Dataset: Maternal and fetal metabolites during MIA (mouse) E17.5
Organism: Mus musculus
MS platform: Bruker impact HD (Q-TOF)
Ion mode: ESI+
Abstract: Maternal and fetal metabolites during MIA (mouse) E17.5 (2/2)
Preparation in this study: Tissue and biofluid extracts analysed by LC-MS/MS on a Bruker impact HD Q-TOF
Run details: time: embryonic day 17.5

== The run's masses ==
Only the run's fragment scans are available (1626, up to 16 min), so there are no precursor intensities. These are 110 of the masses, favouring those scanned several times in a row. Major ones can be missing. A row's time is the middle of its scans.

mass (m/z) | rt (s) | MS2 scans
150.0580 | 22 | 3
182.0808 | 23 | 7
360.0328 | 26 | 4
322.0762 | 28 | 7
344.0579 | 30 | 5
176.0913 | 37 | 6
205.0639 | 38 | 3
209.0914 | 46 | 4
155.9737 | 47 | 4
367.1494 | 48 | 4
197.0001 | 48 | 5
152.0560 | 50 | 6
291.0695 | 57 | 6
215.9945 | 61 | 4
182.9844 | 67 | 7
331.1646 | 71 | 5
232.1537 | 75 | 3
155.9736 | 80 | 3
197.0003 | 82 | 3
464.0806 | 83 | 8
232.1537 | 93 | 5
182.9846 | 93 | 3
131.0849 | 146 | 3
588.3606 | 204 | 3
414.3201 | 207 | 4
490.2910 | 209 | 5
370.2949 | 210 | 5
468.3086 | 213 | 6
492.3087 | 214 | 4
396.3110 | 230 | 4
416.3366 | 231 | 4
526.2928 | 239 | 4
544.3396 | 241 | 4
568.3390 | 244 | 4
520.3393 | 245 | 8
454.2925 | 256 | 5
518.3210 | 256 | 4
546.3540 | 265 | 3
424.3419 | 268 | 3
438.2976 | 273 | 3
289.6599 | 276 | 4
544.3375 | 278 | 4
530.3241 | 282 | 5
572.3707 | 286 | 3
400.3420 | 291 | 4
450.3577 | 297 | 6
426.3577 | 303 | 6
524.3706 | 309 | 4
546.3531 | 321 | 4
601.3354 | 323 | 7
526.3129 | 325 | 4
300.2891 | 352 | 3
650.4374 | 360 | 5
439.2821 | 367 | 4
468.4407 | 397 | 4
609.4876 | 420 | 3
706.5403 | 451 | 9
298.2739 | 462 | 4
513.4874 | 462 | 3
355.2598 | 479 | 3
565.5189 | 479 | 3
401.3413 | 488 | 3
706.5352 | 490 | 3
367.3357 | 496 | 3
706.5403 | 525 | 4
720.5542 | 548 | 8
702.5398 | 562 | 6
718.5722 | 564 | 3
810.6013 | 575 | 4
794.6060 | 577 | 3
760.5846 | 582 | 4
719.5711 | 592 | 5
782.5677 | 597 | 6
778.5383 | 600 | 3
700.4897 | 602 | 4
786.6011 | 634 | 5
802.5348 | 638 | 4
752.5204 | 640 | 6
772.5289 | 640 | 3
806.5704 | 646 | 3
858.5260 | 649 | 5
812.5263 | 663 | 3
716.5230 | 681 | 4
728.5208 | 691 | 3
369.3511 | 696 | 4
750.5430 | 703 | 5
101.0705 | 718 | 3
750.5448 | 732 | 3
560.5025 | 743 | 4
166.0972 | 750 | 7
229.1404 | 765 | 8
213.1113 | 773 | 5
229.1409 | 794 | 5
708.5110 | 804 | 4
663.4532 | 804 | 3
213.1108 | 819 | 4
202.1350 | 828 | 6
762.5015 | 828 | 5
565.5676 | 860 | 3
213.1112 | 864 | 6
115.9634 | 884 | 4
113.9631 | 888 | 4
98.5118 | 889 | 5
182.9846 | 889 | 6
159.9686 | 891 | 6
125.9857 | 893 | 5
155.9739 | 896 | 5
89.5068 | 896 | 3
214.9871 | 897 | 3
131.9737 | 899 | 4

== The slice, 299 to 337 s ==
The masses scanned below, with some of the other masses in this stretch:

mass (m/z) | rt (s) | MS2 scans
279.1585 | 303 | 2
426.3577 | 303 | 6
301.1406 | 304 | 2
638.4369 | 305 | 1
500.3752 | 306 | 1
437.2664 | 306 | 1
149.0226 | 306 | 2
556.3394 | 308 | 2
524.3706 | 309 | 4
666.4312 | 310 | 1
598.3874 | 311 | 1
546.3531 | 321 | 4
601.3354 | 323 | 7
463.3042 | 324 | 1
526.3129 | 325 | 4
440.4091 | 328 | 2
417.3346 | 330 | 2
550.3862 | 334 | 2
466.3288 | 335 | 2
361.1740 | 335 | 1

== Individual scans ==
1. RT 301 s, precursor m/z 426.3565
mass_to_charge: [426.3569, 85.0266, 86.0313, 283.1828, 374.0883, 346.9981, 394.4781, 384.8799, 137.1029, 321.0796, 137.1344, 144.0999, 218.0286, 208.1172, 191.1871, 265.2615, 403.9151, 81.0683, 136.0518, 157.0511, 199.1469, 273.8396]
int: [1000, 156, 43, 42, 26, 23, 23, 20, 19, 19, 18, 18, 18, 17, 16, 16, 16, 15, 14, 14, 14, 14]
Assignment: Ion formula C25H48NO4+; adduct and structure open. This scan alone may not settle the call.

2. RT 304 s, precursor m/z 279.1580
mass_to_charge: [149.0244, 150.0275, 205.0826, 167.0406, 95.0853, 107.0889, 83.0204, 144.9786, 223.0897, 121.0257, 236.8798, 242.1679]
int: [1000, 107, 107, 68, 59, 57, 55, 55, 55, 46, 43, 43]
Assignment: Ion formula C16H23O4+; adduct and structure open. This scan alone may not settle the call.

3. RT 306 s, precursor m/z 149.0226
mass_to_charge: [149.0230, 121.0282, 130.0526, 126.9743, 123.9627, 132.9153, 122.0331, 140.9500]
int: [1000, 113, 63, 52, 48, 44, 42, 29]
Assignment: Tentative composition C8H5O3+. This scan alone may not settle the call.

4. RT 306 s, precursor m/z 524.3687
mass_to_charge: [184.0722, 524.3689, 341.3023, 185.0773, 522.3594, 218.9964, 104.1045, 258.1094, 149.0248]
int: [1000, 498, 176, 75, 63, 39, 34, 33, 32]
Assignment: Ion formula C26H55NO7P+; adduct and structure open. (p = 0.97). Likely class: Glycerophospholipids. This scan alone may not settle the call.
Peak assignments: 524.3689 = C26H55NO7P+ (precursor) | 341.3023 = C21H41O3+ | 184.0722 = C5H15NO4P+

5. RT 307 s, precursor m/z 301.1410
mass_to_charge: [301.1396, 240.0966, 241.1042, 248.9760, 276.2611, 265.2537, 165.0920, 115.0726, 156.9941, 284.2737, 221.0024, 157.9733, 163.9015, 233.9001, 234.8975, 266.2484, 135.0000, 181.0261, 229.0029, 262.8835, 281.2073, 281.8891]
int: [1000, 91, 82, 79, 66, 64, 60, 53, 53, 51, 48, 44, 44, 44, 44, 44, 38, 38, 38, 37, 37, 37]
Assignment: Ion formula C16H22NaO4+; adduct and structure open. This ion alone may not settle the call.

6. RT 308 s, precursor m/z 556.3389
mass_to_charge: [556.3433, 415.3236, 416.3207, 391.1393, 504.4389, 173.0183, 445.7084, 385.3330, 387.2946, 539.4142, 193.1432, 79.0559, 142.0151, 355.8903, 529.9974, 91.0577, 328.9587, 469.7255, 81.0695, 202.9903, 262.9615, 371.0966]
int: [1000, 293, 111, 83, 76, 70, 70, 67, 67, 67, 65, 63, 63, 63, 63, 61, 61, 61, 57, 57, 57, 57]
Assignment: By mass alone: 81.0695 C6H9+. Formula: undetermined. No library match.

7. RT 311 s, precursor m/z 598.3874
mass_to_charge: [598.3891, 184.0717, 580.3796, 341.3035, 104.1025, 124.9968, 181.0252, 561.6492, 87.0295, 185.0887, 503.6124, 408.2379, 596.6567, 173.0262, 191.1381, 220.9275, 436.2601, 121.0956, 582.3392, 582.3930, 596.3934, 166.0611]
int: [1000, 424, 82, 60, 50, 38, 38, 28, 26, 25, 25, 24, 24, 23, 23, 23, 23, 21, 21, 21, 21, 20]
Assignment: Tentative composition C32H57NO7P+. (p = 0.79).
Peak assignments: 598.3891 = C32H57NO7P+ (precursor) | 436.2601 = C24H39NO4P+ | 341.3035 = C21H41O3+ | 181.0252 = C5H10O5P+

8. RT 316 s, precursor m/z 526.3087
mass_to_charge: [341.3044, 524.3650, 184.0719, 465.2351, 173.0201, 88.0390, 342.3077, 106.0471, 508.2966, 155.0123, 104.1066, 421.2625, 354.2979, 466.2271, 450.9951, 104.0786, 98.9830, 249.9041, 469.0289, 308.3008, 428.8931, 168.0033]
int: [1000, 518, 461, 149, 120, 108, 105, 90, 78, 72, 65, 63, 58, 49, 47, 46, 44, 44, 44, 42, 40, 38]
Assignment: By mass alone: 104.1066 C5H14NO+, 88.0390 C3H6NO2+. Formula: undetermined. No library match.

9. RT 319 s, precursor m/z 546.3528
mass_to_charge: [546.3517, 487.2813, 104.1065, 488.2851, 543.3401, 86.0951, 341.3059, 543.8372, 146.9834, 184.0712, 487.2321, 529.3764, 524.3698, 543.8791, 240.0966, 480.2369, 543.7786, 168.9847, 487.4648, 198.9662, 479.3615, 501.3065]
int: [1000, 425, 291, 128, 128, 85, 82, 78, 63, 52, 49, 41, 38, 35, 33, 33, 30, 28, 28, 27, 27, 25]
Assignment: Ion formula C26H54NNaO7P+; adduct and structure open.

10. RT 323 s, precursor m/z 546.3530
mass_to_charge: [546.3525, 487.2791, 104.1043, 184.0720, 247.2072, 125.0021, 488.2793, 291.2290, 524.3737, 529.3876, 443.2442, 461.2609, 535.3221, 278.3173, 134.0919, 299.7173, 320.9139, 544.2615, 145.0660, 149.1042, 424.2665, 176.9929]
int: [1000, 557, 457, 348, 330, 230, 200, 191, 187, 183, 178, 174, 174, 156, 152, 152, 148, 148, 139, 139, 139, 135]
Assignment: A weak lead: LPC 18:0 or its isomer PC O-18:0, C26H54NO7P, [M+Na]+.

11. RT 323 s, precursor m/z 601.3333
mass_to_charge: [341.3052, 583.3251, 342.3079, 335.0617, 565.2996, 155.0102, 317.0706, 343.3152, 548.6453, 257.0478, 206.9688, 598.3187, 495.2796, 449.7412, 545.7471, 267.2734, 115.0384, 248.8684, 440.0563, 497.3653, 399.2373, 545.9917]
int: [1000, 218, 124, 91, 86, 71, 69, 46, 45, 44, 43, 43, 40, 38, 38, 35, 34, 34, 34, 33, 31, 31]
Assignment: Likely the lipid LPI 18:0 (C27H53O12P, [M+H]+). (p = 0.74).
Peak assignments: 583.3251 = C27H52O11P+ (H2O lost) | 341.3052 = C21H41O3+ | 206.9688 = C5H4O7P+ | 155.0102 = C3H8O5P+

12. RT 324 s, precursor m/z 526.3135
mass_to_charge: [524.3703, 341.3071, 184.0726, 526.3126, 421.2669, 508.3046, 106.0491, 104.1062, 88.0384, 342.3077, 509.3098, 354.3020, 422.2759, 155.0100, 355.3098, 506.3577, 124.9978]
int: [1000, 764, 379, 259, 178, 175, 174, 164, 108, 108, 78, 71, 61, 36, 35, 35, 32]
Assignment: Ion formula C24H49NO9P+; adduct and structure open.

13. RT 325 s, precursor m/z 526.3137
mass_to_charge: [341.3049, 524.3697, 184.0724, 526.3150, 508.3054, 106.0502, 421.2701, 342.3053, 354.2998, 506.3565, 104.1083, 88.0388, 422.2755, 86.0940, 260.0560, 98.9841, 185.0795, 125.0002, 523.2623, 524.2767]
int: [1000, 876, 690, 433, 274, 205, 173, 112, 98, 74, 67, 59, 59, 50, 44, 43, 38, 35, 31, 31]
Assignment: Likely the lipid LPS 18:0 (C24H48NO9P, [M+H]+). (p = 0.88).
Peak assignments: 526.3150 = C24H49NO9P+ (precursor) | 421.2701 = C21H42O6P+ | 354.2998 = C21H40NO3+ | 341.3049 = C21H41O3+ | 184.0724 = C5H15NO4P+ | 106.0502 = C3H8NO3+ | 98.9841 = H4O4P+ | 88.0388 = C3H6NO2+

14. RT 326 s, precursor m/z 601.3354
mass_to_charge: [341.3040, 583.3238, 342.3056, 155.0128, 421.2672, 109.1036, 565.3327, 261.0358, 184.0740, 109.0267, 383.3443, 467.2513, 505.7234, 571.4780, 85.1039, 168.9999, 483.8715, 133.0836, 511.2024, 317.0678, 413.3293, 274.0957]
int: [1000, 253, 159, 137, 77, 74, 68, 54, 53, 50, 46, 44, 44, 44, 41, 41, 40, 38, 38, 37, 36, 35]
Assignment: Likely the lipid LPI 18:0 (C27H53O12P, [M+H]+). (p = 0.74).
Peak assignments: 583.3238 = C27H52O11P+ (H2O lost) | 341.3040 = C21H41O3+ | 261.0358 = C6H14O9P+

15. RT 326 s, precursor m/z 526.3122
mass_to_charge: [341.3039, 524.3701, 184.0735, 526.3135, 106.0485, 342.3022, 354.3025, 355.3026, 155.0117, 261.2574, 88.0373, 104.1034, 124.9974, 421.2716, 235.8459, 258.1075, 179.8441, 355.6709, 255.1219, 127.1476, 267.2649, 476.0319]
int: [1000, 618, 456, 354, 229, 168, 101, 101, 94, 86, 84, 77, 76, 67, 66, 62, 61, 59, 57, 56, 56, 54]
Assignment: Likely the lipid LPS 18:0 (C24H48NO9P, [M+H]+). (p = 0.86).
Peak assignments: 526.3135 = C24H49NO9P+ (precursor) | 421.2716 = C21H42O6P+ | 341.3039 = C21H41O3+ | 261.2574 = C19H33+ | 255.1219 = C13H19O5+ | 184.0735 = C5H15NO4P+ | 127.1476 = C9H19+

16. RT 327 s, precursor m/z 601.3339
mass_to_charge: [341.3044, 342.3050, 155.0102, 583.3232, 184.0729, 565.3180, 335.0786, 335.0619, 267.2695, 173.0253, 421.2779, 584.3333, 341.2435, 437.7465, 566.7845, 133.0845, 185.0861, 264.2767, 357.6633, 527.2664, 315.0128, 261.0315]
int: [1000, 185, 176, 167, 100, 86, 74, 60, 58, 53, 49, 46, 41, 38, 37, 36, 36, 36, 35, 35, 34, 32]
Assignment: Likely the lipid LPI 18:0 (C27H53O12P, [M+H]+). (p = 0.90).
Peak assignments: 583.3232 = C27H52O11P+ (H2O lost) | 421.2779 = C21H41O8+ | 341.3044 = C21H41O3+ | 341.2435 = C16H38O5P+ | 155.0102 = C3H8O5P+

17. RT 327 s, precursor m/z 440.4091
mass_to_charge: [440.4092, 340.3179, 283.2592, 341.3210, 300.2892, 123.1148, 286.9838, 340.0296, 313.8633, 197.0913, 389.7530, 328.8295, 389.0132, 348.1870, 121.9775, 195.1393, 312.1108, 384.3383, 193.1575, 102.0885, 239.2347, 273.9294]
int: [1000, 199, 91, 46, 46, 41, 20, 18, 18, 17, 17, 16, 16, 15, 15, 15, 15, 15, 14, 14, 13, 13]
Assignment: Tentative composition C27H54NO3+.

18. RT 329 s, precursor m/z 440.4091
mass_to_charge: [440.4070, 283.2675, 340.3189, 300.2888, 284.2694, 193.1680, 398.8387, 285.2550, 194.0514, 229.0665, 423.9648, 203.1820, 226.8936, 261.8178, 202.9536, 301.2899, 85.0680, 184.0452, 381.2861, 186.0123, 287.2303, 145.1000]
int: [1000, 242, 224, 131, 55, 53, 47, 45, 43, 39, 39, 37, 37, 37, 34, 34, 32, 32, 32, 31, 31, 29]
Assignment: Tentative composition C27H54NO3+.

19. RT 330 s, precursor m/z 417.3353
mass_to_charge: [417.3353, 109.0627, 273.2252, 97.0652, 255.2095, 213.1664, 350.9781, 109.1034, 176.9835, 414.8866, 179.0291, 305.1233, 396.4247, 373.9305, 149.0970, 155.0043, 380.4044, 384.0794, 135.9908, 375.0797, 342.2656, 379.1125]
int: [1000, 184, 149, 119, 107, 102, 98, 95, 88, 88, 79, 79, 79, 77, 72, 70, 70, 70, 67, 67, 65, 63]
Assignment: Tentative composition C27H45O3+.

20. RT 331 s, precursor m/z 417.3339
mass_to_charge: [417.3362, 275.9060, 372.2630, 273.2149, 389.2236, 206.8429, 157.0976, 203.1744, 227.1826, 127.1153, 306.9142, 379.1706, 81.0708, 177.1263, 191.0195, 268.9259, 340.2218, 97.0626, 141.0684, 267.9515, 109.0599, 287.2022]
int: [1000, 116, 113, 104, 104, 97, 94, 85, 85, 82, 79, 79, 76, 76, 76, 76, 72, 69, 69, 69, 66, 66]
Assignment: Tentative composition C27H45O3+. This spectrum alone may not be enough to confirm it.

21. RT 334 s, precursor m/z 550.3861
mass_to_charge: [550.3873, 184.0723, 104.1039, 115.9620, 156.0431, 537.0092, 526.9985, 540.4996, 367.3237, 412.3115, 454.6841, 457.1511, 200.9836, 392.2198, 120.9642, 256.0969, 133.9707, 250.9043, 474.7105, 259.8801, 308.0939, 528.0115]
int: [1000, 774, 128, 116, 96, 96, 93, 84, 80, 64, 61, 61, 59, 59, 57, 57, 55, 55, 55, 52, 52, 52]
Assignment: A weak lead: LPC 20:1, C28H56NO7P, [M+H]+. (p = 0.58).
Peak assignments: 550.3873 = C28H57NO7P+ (precursor) | 392.2198 = C18H35NO6P+ | 367.3237 = C26H41N+• | 184.0723 = C5H15NO4P+ | 156.0431 = C10H6NO+

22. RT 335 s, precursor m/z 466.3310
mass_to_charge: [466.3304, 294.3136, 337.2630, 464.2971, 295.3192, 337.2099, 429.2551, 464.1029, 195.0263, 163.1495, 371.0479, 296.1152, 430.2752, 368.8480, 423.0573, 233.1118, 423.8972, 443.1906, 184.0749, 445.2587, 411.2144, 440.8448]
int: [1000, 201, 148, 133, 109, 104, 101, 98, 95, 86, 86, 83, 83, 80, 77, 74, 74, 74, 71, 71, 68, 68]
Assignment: Tentative composition C23H49NO6P+. This scan alone may not settle the call.

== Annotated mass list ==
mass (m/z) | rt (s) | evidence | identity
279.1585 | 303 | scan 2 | probably C16H23O4+
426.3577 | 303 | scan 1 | probably C25H48NO4+
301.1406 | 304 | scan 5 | probably C16H22NaO4+
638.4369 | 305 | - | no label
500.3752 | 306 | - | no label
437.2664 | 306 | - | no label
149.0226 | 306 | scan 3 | tentatively C8H5O3+
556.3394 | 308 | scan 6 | no label
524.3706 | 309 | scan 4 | probably C26H55NO7P+
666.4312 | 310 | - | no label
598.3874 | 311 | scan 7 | tentatively C32H57NO7P+
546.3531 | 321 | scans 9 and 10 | tentatively LPC 18:0 or its isomer PC O-18:0, C26H54NO7P [M+Na]+
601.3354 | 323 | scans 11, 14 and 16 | likely LPI 18:0, C27H53O12P [M+H]+
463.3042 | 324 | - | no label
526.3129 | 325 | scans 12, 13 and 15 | likely LPS 18:0, C24H48NO9P [M+H]+
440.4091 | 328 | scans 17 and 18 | tentatively C27H54NO3+
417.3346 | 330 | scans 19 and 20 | tentatively C27H45O3+
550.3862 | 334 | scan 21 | tentatively LPC 20:1, C28H56NO7P [M+H]+
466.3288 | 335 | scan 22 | tentatively C23H49NO6P+
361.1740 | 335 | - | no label